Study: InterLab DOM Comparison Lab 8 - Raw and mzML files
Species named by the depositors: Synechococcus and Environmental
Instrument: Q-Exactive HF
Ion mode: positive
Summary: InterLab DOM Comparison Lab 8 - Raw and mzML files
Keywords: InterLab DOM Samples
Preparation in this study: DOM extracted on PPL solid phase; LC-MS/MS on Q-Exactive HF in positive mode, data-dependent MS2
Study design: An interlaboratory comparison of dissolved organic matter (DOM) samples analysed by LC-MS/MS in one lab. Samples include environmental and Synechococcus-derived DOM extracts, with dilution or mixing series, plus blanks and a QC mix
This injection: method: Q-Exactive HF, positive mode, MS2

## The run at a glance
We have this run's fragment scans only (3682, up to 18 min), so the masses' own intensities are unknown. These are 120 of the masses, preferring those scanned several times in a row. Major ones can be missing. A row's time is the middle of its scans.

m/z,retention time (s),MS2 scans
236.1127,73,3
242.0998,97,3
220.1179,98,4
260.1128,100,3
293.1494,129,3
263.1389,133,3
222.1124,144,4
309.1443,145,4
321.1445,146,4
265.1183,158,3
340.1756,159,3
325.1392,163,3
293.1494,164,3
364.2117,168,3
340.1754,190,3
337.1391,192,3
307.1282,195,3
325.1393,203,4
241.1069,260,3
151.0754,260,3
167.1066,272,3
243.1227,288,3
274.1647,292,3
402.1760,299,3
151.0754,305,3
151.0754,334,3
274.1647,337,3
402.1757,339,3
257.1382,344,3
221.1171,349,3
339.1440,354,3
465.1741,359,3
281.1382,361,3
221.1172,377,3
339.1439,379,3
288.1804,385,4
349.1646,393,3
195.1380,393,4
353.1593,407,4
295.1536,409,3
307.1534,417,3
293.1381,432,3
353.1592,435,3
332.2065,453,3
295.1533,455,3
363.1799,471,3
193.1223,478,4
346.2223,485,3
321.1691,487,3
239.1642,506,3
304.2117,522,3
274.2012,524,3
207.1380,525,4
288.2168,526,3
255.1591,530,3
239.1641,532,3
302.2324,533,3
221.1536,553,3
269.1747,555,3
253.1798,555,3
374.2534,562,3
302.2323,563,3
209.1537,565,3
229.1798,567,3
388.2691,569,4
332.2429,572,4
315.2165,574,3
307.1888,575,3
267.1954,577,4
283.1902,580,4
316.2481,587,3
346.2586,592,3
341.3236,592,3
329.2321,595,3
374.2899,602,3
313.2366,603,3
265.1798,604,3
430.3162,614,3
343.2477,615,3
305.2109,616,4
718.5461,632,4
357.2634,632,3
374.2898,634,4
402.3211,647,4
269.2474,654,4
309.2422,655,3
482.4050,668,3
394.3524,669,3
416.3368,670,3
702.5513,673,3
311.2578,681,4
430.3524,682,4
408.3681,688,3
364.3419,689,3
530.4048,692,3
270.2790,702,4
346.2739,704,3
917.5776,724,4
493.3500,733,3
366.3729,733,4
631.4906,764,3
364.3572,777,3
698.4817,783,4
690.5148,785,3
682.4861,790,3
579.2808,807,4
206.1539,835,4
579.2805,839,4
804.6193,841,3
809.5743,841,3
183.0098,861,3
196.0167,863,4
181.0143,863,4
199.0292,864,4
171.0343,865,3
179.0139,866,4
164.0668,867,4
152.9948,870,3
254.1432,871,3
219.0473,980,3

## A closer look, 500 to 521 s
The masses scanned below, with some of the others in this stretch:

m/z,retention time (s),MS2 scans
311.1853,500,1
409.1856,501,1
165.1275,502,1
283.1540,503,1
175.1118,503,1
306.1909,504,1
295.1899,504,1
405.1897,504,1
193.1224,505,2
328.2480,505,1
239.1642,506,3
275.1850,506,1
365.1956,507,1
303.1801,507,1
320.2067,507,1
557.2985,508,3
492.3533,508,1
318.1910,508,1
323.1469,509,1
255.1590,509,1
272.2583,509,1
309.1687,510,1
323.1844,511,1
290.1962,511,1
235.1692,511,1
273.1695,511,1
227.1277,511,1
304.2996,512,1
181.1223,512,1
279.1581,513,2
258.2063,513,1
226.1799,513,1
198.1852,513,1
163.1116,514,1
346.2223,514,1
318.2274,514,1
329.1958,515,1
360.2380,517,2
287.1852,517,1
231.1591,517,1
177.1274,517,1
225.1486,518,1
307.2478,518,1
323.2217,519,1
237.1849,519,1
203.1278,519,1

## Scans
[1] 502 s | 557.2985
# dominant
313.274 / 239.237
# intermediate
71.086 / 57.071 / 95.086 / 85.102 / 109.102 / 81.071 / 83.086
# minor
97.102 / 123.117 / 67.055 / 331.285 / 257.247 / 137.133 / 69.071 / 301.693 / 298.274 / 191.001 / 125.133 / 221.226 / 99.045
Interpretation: Probably SQMG 16:0, C25H48O11S, as [M+H]+.
Assigned peaks:
- 57.071: C4H9+
- 67.055: C5H7+
- 69.071: C5H9+
- 71.086: C5H11+
- 81.071: C6H9+
- 83.086: C6H11+
- 85.102: C6H13+
- 95.086: C7H11+
- 97.102: C7H13+
- 109.102: C8H13+
- 123.117: C9H15+
- 137.133: C10H17+
- 239.237: C16H31O+
- 257.247: C16H33O2+
- 313.274: C19H37O3+
- 331.285: C19H39O4+

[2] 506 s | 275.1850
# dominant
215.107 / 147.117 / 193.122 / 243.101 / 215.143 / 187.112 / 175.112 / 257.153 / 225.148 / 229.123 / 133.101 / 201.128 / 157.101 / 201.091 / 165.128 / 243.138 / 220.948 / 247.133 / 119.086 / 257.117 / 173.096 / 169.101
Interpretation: C14H27O5+; most likely C14H26O5 as [M+H]+. No structure assigned.
Assigned peaks:
- 119.086: C9H11+
- 133.101: C10H13+
- 147.117: C11H15+
- 157.101: C12H13+
- 165.128: C11H17O+
- 173.096: C12H13O+
- 175.112: C12H15O+
- 187.112: C13H15O+
- 193.122: C12H17O2+
- 225.148: C13H21O3+

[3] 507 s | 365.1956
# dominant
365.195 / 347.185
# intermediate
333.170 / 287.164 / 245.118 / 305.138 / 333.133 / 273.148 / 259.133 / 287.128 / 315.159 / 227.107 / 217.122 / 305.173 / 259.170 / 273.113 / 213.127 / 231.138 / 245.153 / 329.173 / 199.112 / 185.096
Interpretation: C20H29O6+; most likely C20H28O6 as [M+H]+. No structure assigned.
Assigned peaks:
- 185.096: C13H13O+ (loss of C7H16O5)
- 199.112: C14H15O+ (loss of C6H14O5)
- 213.127: C15H17O+ (loss of C5H12O5)
- 217.122: C14H17O2+ (loss of C6H12O4)
- 231.138: C15H19O2+ (loss of C5H10O4)
- 245.118: C15H17O3+ (loss of C5H12O3)
- 259.133: C16H19O3+ (loss of C4H10O3)
- 259.170: C17H23O2+ (loss of C3H6O4)
- 273.148: C17H21O3+ (loss of C3H8O3)
- 287.128: C17H19O4+
- 287.164: C18H23O3+ (loss of C2H6O3)
- 315.159: C19H23O4+
- 333.170: C19H25O5+ (loss of CH4O)
- 347.185: C20H27O5+ (loss of H2O)
- 365.195: C20H29O6+ (precursor)

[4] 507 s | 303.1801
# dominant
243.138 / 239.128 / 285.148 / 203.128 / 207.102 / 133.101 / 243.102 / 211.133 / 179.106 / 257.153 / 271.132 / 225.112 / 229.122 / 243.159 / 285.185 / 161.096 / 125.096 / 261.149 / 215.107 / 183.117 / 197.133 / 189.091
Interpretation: Tentative composition C15H27O6+.
Assigned peaks:
- 125.096: C8H13O+ (loss of C7H14O5)
- 133.101: C10H13+
- 161.096: C11H13O+
- 183.117: C14H15+
- 189.091: C12H13O2+
- 203.128: C10H19O4+ (loss of C5H8O2)
- 207.102: C12H15O3+
- 211.133: C12H19O3+ (loss of C3H8O3)
- 215.107: C14H15O2+
- 225.112: C12H17O4+
- 239.128: C13H19O4+
- 243.159: C13H23O4+ (loss of C2H4O2)

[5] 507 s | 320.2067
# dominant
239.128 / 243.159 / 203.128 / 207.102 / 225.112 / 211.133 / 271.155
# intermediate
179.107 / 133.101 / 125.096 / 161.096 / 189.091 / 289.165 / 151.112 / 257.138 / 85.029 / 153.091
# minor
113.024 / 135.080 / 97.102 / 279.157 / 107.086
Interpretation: Composition C15H30NO6+; not identified further.
Assigned peaks:
- 85.029: C4H5O2+
- 97.102: C7H13+
- 107.086: C8H11+
- 113.024: C5H5O3+
- 125.096: C8H13O+ (loss of C7H17NO5)
- 133.101: C10H13+
- 135.080: C9H11O+
- 151.112: C10H15O+
- 153.091: C9H13O2+
- 161.096: C11H13O+
- 189.091: C12H13O2+
- 203.128: C10H19O4+ (loss of C5H11NO2)
- 207.102: C12H15O3+
- 211.133: C12H19O3+
- 225.112: C12H17O4+
- 239.128: C13H19O4+
- 243.159: C13H23O4+ (loss of C2H7NO2)
- 257.138: C13H21O5+
- 271.155: C14H23O5+
- 289.165: C14H25O6+ (loss of CH5N)

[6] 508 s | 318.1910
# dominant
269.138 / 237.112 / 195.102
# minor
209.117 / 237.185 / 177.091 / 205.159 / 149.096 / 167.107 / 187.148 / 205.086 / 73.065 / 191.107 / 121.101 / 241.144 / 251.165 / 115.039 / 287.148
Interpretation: C15H28NO6+; most likely C15H24O6 as [M+NH4]+. No structure assigned.
Assigned peaks:
- 149.096: C10H13O+
- 205.159: C14H21O+
- 209.117: C12H17O3+
- 237.112: C13H17O4+
- 269.138: C14H21O5+

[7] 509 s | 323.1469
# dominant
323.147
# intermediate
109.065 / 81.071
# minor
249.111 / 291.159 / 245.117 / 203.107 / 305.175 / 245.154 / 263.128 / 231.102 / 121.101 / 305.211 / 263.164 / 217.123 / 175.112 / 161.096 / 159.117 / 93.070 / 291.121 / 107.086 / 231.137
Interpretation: C15H24NaO6+; most likely C15H24O6 as [M+Na]+. No structure assigned.
Assigned peaks:
- 81.071: C6H9+
- 93.070: C7H9+
- 107.086: C8H11+
- 109.065: C7H9O+
- 121.101: C9H13+
- 159.117: C12H15+
- 161.096: C11H13O+
- 175.112: C12H15O+
- 203.107: C13H15O2+
- 217.123: C14H17O2+
- 231.102: C14H15O3+
- 231.137: C15H19O2+
- 245.117: C15H17O3+
- 249.111: C12H18NaO4+ (loss of C3H6O2)
- 263.128: C15H19O4+
- 291.121: C14H20NaO5+ (loss of CH4O)
- 323.147: C15H24NaO6+ (precursor)

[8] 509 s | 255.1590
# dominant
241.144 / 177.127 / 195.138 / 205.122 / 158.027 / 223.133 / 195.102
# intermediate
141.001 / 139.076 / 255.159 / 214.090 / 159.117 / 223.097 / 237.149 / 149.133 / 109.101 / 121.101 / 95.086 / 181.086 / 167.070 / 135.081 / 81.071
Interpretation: Composition C14H23O4+; not identified further.
Assigned peaks:
- 81.071: C6H9+ (loss of C8H14O4)
- 95.086: C7H11+ (loss of C7H12O4)
- 109.101: C8H13+ (loss of C6H10O4)
- 121.101: C9H13+ (loss of C5H10O4)
- 135.081: C9H11O+ (loss of C5H12O3)
- 139.076: C8H11O2+ (loss of C6H12O2)
- 149.133: C11H17+ (loss of C3H6O4)
- 159.117: C12H15+
- 167.070: C9H11O3+ (loss of C5H12O)
- 177.127: C12H17O+ (loss of C2H6O3)
- 181.086: C10H13O3+ (loss of C4H10O)
- 195.102: C11H15O3+ (loss of C3H8O)
- 195.138: C12H19O2+ (loss of C2H4O2)
- 205.122: C13H17O2+
- 223.133: C13H19O3+ (loss of CH4O)
- 237.149: C14H21O3+ (loss of H2O)
- 241.144: C13H21O4+ (loss of CH2)
- 255.159: C14H23O4+ (precursor)

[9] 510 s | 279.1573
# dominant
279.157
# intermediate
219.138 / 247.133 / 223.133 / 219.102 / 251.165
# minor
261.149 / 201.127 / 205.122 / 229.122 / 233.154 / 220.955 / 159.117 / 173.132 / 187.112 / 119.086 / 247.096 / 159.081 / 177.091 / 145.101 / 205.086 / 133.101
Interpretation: Composition C14H24NaO4+; not identified further. Another ion of the same compound would help confirm this.
Assigned peaks:
- 119.086: C9H11+
- 133.101: C10H13+
- 145.101: C11H13+
- 159.081: C11H11O+
- 159.117: C12H15+
- 173.132: C13H17+
- 177.091: C11H13O2+
- 187.112: C13H15O+
- 201.127: C14H17O+
- 205.122: C13H17O2+
- 219.138: C14H19O2+
- 223.133: C13H19O3+
- 279.157: C14H24NaO4+ (precursor)

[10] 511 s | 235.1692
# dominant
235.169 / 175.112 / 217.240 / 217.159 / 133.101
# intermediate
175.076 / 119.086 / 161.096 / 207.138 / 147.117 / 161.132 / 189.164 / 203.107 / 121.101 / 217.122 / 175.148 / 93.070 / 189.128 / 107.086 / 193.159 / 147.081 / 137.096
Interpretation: Composition C15H23O2+; not identified further.
Assigned peaks:
- 93.070: C7H9+ (loss of C8H14O2)
- 107.086: C8H11+ (loss of C7H12O2)
- 119.086: C9H11+ (loss of C6H12O2)
- 121.101: C9H13+ (loss of C6H10O2)
- 133.101: C10H13+ (loss of C5H10O2)
- 137.096: C9H13O+ (loss of C6H10O)
- 147.081: C10H11O+ (loss of C5H12O)
- 147.117: C11H15+ (loss of C4H8O2)
- 161.096: C11H13O+ (loss of C4H10O)
- 161.132: C12H17+ (loss of C3H6O2)
- 175.112: C12H15O+ (loss of C3H8O)
- 175.148: C13H19+ (loss of C2H4O2)
- 189.128: C13H17O+ (loss of C2H6O)
- 189.164: C14H21+ (loss of CH2O2)
- 193.159: C13H21O+ (loss of C2H2O)
- 207.138: C13H19O2+ (loss of C2H4)
- 217.159: C15H21O+ (loss of H2O)
- 235.169: C15H23O2+ (precursor)

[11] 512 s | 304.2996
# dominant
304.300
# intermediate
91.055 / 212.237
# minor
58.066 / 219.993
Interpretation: Benzododecinium, CCCCCCCCCCCC[N+](C)(C)Cc1ccccc1 or a close isomer (C21H38N, [M]+). Class: Benzene and substituted derivatives.
Assigned peaks:
- 58.066: C3H8N+
- 91.055: C7H7+
- 212.237: C14H30N+ (loss of C7H8)
- 304.300: C21H38N+ (precursor)

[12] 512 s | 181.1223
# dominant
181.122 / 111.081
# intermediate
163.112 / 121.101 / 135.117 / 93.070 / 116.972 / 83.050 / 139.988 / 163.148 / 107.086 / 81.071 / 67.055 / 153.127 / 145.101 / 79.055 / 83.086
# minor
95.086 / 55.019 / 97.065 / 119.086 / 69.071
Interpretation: Composition C11H17O2+; not identified further.
Assigned peaks:
- 55.019: C3H3O+ (loss of C8H14O)
- 67.055: C5H7+ (loss of C6H10O2)
- 69.071: C5H9+ (loss of C6H8O2)
- 79.055: C6H7+ (loss of C5H10O2)
- 81.071: C6H9+ (loss of C5H8O2)
- 83.050: C5H7O+ (loss of C6H10O)
- 83.086: C6H11+ (loss of C5H6O2)
- 93.070: C7H9+ (loss of C4H8O2)
- 95.086: C7H11+ (loss of C4H6O2)
- 97.065: C6H9O+ (loss of C5H8O)
- 107.086: C8H11+ (loss of C3H6O2)
- 111.081: C7H11O+ (loss of C4H6O)
- 119.086: C9H11+ (loss of C2H6O2)
- 121.101: C9H13+ (loss of C2H4O2)
- 135.117: C10H15+ (loss of CH2O2)
- 145.101: C11H13+ (loss of 2 H2O)
- 153.127: C10H17O+ (loss of CO)
- 163.112: C11H15O+ (loss of H2O)
- 181.122: C11H17O2+ (precursor)

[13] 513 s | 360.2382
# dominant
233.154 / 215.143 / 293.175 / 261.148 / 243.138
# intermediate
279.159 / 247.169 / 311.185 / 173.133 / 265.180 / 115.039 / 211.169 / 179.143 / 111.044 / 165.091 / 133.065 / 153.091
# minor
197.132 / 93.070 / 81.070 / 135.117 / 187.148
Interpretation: Composition C18H34NO6+; not identified further.
Assigned peaks:
- 81.070: C6H9+
- 93.070: C7H9+
- 111.044: C6H7O2+
- 115.039: C5H7O3+
- 133.065: C9H9O+
- 135.117: C10H15+
- 153.091: C9H13O2+
- 165.091: C10H13O2+
- 173.133: C13H17+
- 179.143: C12H19O+ (loss of C6H15NO5)
- 187.148: C14H19+
- 197.132: C15H17+
- 211.169: C13H23O2+ (loss of C5H11NO4)
- 215.143: C15H19O+
- 233.154: C15H21O2+
- 243.138: C16H19O2+
- 247.169: C16H23O2+
- 261.148: C16H21O3+
- 265.180: C16H25O3+
- 279.159: C16H23O4+
- 293.175: C17H25O4+
- 311.185: C17H27O5+

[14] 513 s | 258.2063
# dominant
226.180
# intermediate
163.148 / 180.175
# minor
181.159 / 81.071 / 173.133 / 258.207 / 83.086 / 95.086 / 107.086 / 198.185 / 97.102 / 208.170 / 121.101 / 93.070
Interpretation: C14H28NO3+; most likely C14H27NO3 as [M+H]+. No structure assigned. Class: Fatty Acyls.
Assigned peaks:
- 81.071: C6H9+ (loss of C8H19NO3)
- 83.086: C6H11+ (loss of C8H17NO3)
- 95.086: C7H11+ (loss of C7H17NO3)
- 107.086: C8H11+
- 163.148: C12H19+
- 173.133: C13H17+
- 180.175: C12H22N+ (loss of C2H6O3)
- 181.159: C12H21O+ (loss of C2H7NO2)
- 226.180: C13H24NO2+ (loss of CH4O)
- 258.207: C14H28NO3+ (precursor)
Structure candidates for C14H27NO3 [M+H]+, most likely first:
- 9% COC(=O)CCCCCCCCCCCC(N)=O (in silico)
- 3% 14-amino-14-oxotetradecanoic acid, NC(=O)CCCCCCCCCCCCC(=O)O (in silico)
- 88% not listed

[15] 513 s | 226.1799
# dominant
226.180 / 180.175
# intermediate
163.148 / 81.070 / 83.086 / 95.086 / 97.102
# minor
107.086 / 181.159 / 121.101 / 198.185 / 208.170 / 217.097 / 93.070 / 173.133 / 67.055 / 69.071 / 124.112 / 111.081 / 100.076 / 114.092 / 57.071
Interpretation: Composition C13H24NO2+; not identified further.
Assigned peaks:
- 57.071: C4H9+ (loss of C9H15NO2)
- 67.055: C5H7+ (loss of C8H17NO2)
- 69.071: C5H9+ (loss of C8H15NO2)
- 81.070: C6H9+ (loss of C7H15NO2)
- 83.086: C6H11+ (loss of C7H13NO2)
- 93.070: C7H9+ (loss of C6H15NO2)
- 95.086: C7H11+ (loss of C6H13NO2)
- 97.102: C7H13+ (loss of C6H11NO2)
- 100.076: C5H10NO+ (loss of C8H14O)
- 107.086: C8H11+ (loss of C5H13NO2)
- 111.081: C7H11O+ (loss of C6H13NO)
- 114.092: C6H12NO+ (loss of C7H12O)
- 121.101: C9H13+ (loss of C4H11NO2)
- 124.112: C8H14N+ (loss of C5H10O2)
- 163.148: C12H19+ (loss of CH5NO2)
- 173.133: C13H17+ (loss of 2 H2O + NH3)
- 180.175: C12H22N+ (loss of CH2O2)
- 181.159: C12H21O+ (loss of CH3NO)
- 198.185: C12H24NO+ (loss of CO)
- 208.170: C13H22NO+ (loss of H2O)
- 226.180: C13H24NO2+ (precursor)

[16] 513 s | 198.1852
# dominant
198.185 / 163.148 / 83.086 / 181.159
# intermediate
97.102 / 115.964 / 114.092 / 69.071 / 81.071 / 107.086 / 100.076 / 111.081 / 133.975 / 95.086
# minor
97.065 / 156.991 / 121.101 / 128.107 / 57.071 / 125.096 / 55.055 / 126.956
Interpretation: Composition C12H24NO+; not identified further.
Assigned peaks:
- 55.055: C4H7+ (loss of C8H17NO)
- 57.071: C4H9+ (loss of C8H15NO)
- 69.071: C5H9+ (loss of C7H15NO)
- 81.071: C6H9+ (loss of C6H15NO)
- 83.086: C6H11+ (loss of C6H13NO)
- 95.086: C7H11+ (loss of C5H13NO)
- 97.065: C6H9O+ (loss of C6H15N)
- 97.102: C7H13+ (loss of C5H11NO)
- 100.076: C5H10NO+ (loss of C7H14)
- 107.086: C8H11+
- 111.081: C7H11O+ (loss of C5H13N)
- 114.092: C6H12NO+ (loss of C6H12)
- 121.101: C9H13+
- 125.096: C8H13O+ (loss of C4H11N)
- 128.107: C7H14NO+ (loss of C5H10)
- 163.148: C12H19+ (loss of H2O + NH3)
- 181.159: C12H21O+ (loss of NH3)
- 198.185: C12H24NO+ (precursor)

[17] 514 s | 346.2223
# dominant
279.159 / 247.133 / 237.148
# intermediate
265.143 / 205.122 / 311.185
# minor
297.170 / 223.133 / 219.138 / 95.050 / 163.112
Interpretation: C17H32NO6+; most likely C17H28O6 as [M+NH4]+. No structure assigned.
Assigned peaks:
- 219.138: C14H19O2+
- 237.148: C14H21O3+
- 247.133: C15H19O3+
- 265.143: C15H21O4+
- 279.159: C16H23O4+
- 297.170: C16H25O5+
- 311.185: C17H27O5+ (loss of H2O + NH3)

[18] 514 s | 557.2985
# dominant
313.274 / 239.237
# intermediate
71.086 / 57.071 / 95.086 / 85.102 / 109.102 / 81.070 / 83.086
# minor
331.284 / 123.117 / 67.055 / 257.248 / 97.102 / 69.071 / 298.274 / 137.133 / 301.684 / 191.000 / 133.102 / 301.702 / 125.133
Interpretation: Probably SQMG 16:0, C25H48O11S, as [M+H]+.
Assigned peaks:
- 57.071: C4H9+
- 67.055: C5H7+
- 69.071: C5H9+
- 71.086: C5H11+
- 81.070: C6H9+
- 83.086: C6H11+
- 85.102: C6H13+
- 95.086: C7H11+
- 97.102: C7H13+
- 109.102: C8H13+
- 123.117: C9H15+
- 239.237: C16H31O+
- 257.248: C16H33O2+
- 313.274: C19H37O3+
- 331.284: C19H39O4+

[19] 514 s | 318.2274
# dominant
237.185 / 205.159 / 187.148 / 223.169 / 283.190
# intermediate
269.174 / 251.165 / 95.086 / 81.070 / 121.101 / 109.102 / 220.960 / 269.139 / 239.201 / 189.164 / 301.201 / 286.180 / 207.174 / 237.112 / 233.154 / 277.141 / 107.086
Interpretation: Composition C16H32NO5+; not identified further.
Assigned peaks:
- 81.070: C6H9+
- 95.086: C7H11+
- 107.086: C8H11+
- 109.102: C8H13+
- 121.101: C9H13+
- 187.148: C14H19+
- 189.164: C14H21+
- 205.159: C14H21O+
- 207.174: C14H23O+
- 223.169: C14H23O2+
- 233.154: C15H21O2+
- 237.185: C15H25O2+
- 239.201: C15H27O2+ (loss of CH5NO3)
- 251.165: C15H23O3+
- 269.174: C15H25O4+
- 283.190: C16H27O4+ (loss of H2O + NH3)
- 301.201: C16H29O5+ (loss of NH3)

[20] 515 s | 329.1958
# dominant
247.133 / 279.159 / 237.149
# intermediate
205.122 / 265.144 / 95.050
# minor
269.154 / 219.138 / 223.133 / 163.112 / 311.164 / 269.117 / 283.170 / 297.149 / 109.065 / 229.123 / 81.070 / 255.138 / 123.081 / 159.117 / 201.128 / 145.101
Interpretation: Elutes with scan 17, and together they fit one molecule, C17H28O6, as [M+NH4]+ there and [M+H]+ here. So this ion is probably C17H29O6+.
Assigned peaks:
- 81.070: C6H9+
- 95.050: C6H7O+
- 109.065: C7H9O+
- 123.081: C8H11O+
- 145.101: C11H13+
- 159.117: C12H15+
- 163.112: C11H15O+ (loss of C6H14O5)
- 201.128: C14H17O+
- 219.138: C14H19O2+
- 223.133: C13H19O3+ (loss of C4H10O3)
- 229.123: C15H17O2+
- 237.149: C14H21O3+ (loss of C3H8O3)
- 247.133: C15H19O3+
- 265.144: C15H21O4+
- 279.159: C16H23O4+

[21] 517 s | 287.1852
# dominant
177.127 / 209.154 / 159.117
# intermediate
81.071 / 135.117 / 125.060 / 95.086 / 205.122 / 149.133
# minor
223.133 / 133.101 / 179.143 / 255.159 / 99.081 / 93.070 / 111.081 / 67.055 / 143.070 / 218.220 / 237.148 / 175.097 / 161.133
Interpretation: C15H27O5+; most likely C15H26O5 as [M+H]+. No structure assigned.
Assigned peaks:
- 67.055: C5H7+
- 81.071: C6H9+
- 93.070: C7H9+ (loss of C8H18O5)
- 95.086: C7H11+ (loss of C8H16O5)
- 99.081: C6H11O+ (loss of C9H16O4)
- 111.081: C7H11O+ (loss of C8H16O4)
- 125.060: C7H9O2+ (loss of C8H18O3)
- 133.101: C10H13+
- 135.117: C10H15+ (loss of C5H12O5)
- 143.070: C7H11O3+ (loss of C8H16O2)
- 149.133: C11H17+ (loss of C4H10O5)
- 159.117: C12H15+
- 161.133: C12H17+
- 175.097: C8H15O4+ (loss of C7H12O)
- 177.127: C12H17O+
- 179.143: C12H19O+ (loss of C3H8O4)
- 205.122: C13H17O2+
- 209.154: C13H21O2+ (loss of C2H6O3)
- 223.133: C13H19O3+
- 237.148: C14H21O3+
- 255.159: C14H23O4+ (loss of CH4O)

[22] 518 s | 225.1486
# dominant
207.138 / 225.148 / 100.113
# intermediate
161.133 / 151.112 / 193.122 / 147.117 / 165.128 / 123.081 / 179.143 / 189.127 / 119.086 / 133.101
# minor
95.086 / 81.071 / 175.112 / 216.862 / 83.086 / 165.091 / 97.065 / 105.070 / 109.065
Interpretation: C13H21O3+; most likely C13H20O3 as [M+H]+. No structure assigned.
Assigned peaks:
- 81.071: C6H9+ (loss of C7H12O3)
- 83.086: C6H11+ (loss of C7H10O3)
- 95.086: C7H11+ (loss of C6H10O3)
- 97.065: C6H9O+ (loss of C7H12O2)
- 105.070: C8H9+ (loss of C5H12O3)
- 109.065: C7H9O+ (loss of C6H12O2)
- 119.086: C9H11+ (loss of C4H10O3)
- 123.081: C8H11O+ (loss of C5H10O2)
- 133.101: C10H13+ (loss of C3H8O3)
- 147.117: C11H15+ (loss of C2H6O3)
- 151.112: C10H15O+ (loss of C3H6O2)
- 161.133: C12H17+ (loss of CH2O2 + H2O)
- 165.091: C10H13O2+ (loss of C3H8O)
- 165.128: C11H17O+ (loss of C2H4O2)
- 175.112: C12H15O+
- 179.143: C12H19O+ (loss of CH2O2)
- 189.127: C13H17O+ (loss of 2 H2O)
- 193.122: C12H17O2+ (loss of CH4O)
- 207.138: C13H19O2+ (loss of H2O)
- 225.148: C13H21O3+ (precursor)

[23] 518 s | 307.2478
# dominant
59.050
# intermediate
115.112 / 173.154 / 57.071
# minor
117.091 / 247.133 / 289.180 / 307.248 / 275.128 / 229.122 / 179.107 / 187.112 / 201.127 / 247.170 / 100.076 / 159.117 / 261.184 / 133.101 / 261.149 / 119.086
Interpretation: C16H35O5+; most likely C16H34O5 as [M+H]+. No structure assigned. Class: Organooxygen compounds.
Assigned peaks:
- 57.071: C4H9+
- 59.050: C3H7O+
- 115.112: C7H15O+ (loss of C9H20O4)
- 117.091: C6H13O2+ (loss of C10H22O3)
- 173.154: C10H21O2+ (loss of C6H14O3)
- 307.248: C16H35O5+ (precursor)
Structure candidates for C16H34O5 [M+H]+, most likely first:
- 23% 3-[3-[3-(3-butoxypropoxy)propoxy]propoxy]propan-1-ol, CCCCOCCCOCCCOCCCOCCCO
- 13% CCCCOCC(C)OCC(C)OCC(C)OCC(C)O
- 64% not listed

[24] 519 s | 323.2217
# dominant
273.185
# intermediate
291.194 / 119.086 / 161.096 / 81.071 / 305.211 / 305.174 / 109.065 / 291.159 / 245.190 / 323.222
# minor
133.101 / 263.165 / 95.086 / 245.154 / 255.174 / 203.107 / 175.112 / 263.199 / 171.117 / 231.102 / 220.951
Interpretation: Composition C19H31O4+; not identified further.
Assigned peaks:
- 81.071: C6H9+
- 95.086: C7H11+
- 109.065: C7H9O+
- 119.086: C9H11+
- 133.101: C10H13+ (loss of C9H18O4)
- 161.096: C11H13O+ (loss of C8H18O3)
- 171.117: C13H15+
- 175.112: C12H15O+ (loss of C7H16O3)
- 245.154: C16H21O2+
- 245.190: C17H25O+ (loss of C2H6O3)
- 255.174: C18H23O+
- 263.165: C16H23O3+ (loss of C3H8O)
- 273.185: C18H25O2+
- 323.222: C19H31O4+ (precursor)

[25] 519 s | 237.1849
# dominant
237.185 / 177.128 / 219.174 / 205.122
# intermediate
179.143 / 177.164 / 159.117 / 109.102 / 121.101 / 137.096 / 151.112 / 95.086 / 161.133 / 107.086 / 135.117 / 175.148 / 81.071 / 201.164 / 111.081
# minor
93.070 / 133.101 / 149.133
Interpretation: Composition C15H25O2+; not identified further.
Assigned peaks:
- 81.071: C6H9+ (loss of C9H16O2)
- 93.070: C7H9+ (loss of C8H16O2)
- 95.086: C7H11+ (loss of C8H14O2)
- 107.086: C8H11+ (loss of C7H14O2)
- 109.102: C8H13+ (loss of C7H12O2)
- 111.081: C7H11O+ (loss of C8H14O)
- 121.101: C9H13+ (loss of C6H12O2)
- 133.101: C10H13+ (loss of C5H12O2)
- 135.117: C10H15+ (loss of C5H10O2)
- 137.096: C9H13O+ (loss of C6H12O)
- 149.133: C11H17+ (loss of C4H8O2)
- 151.112: C10H15O+ (loss of C5H10O)
- 159.117: C12H15+
- 161.133: C12H17+ (loss of C3H8O2)
- 175.148: C13H19+ (loss of C2H6O2)
- 177.128: C12H17O+ (loss of C3H8O)
- 177.164: C13H21+ (loss of C2H4O2)
- 179.143: C12H19O+ (loss of C3H6O)
- 201.164: C15H21+ (loss of 2 H2O)
- 219.174: C15H23O+ (loss of H2O)
- 237.185: C15H25O2+ (precursor)

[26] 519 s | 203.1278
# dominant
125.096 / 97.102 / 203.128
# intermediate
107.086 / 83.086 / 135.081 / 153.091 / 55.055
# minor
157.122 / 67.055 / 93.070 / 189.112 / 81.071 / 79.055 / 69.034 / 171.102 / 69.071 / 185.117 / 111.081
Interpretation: Composition C10H19O4+; not identified further. May be an in-source fragment.
Assigned peaks:
- 55.055: C4H7+ (loss of C6H12O4)
- 67.055: C5H7+ (loss of C5H12O4)
- 69.034: C4H5O+ (loss of C6H14O3)
- 79.055: C6H7+
- 81.071: C6H9+ (loss of C4H10O4)
- 83.086: C6H11+ (loss of C4H8O4)
- 93.070: C7H9+
- 97.102: C7H13+ (loss of C3H6O4)
- 107.086: C8H11+
- 125.096: C8H13O+ (loss of C2H6O3)
- 135.081: C9H11O+
- 153.091: C9H13O2+
- 157.122: C9H17O2+ (loss of CH2O2)
- 171.102: C9H15O3+ (loss of CH4O)
- 189.112: C9H17O4+ (loss of CH2)
- 203.128: C10H19O4+ (precursor)

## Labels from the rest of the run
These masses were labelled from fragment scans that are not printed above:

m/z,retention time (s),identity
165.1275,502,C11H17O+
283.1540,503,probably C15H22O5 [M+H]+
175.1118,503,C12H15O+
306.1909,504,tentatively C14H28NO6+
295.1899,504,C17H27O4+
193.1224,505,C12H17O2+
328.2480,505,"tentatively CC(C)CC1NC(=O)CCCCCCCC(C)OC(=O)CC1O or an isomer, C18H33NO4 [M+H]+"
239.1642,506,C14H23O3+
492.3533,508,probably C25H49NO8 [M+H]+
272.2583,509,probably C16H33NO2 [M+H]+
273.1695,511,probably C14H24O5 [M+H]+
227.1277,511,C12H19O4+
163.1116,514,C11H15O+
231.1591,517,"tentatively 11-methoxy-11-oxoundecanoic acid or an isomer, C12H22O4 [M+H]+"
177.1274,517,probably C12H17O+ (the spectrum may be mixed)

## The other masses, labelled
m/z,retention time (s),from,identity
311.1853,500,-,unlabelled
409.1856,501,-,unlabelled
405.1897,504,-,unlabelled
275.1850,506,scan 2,probably C14H26O5 [M+H]+
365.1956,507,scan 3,probably C20H28O6 [M+H]+
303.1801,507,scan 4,tentatively C15H27O6+
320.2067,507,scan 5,C15H30NO6+
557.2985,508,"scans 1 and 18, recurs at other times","likely SQMG 16:0, C25H48O11S [M+H]+ (perhaps background, or a peak's tail)"
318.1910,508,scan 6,probably C15H24O6 [M+NH4]+
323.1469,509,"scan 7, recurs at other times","probably C15H24O6 [M+Na]+ (perhaps background, or a peak's tail)"
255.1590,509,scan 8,C14H23O4+
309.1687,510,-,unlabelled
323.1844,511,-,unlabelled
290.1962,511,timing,probably [M+NH4]+ of the molecule that gives 273.1695 (C14H24O5)
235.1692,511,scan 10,C15H23O2+
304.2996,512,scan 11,"Benzododecinium or an isomer, C21H38N [M]+, usually a lab contaminant"
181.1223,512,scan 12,C11H17O2+
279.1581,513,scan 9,probably C14H24NaO4+
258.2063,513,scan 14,probably C14H27NO3 [M+H]+
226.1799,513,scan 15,C13H24NO2+
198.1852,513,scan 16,C12H24NO+
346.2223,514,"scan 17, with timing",probably [M+NH4]+ of the molecule that gives 329.1958 (C17H28O6)
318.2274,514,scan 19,C16H32NO5+
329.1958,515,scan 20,probably C17H28O6 [M+H]+
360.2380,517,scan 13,C18H34NO6+
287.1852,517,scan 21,probably C15H26O5 [M+H]+
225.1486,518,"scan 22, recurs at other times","probably C13H20O3 [M+H]+ (perhaps background, or a peak's tail)"
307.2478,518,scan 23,probably C16H34O5 [M+H]+
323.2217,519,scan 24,C19H31O4+
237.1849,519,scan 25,C15H25O2+
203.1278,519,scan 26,C10H19O4+

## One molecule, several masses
- At 511 s, 2 masses probably come from one molecule, C14H24O5: 273.1695 [M+H]+ and 290.1962 [M+NH4]+.
- At 515 s, 2 masses probably come from one molecule, C17H28O6: 329.1958 [M+H]+ and 346.2223 [M+NH4]+.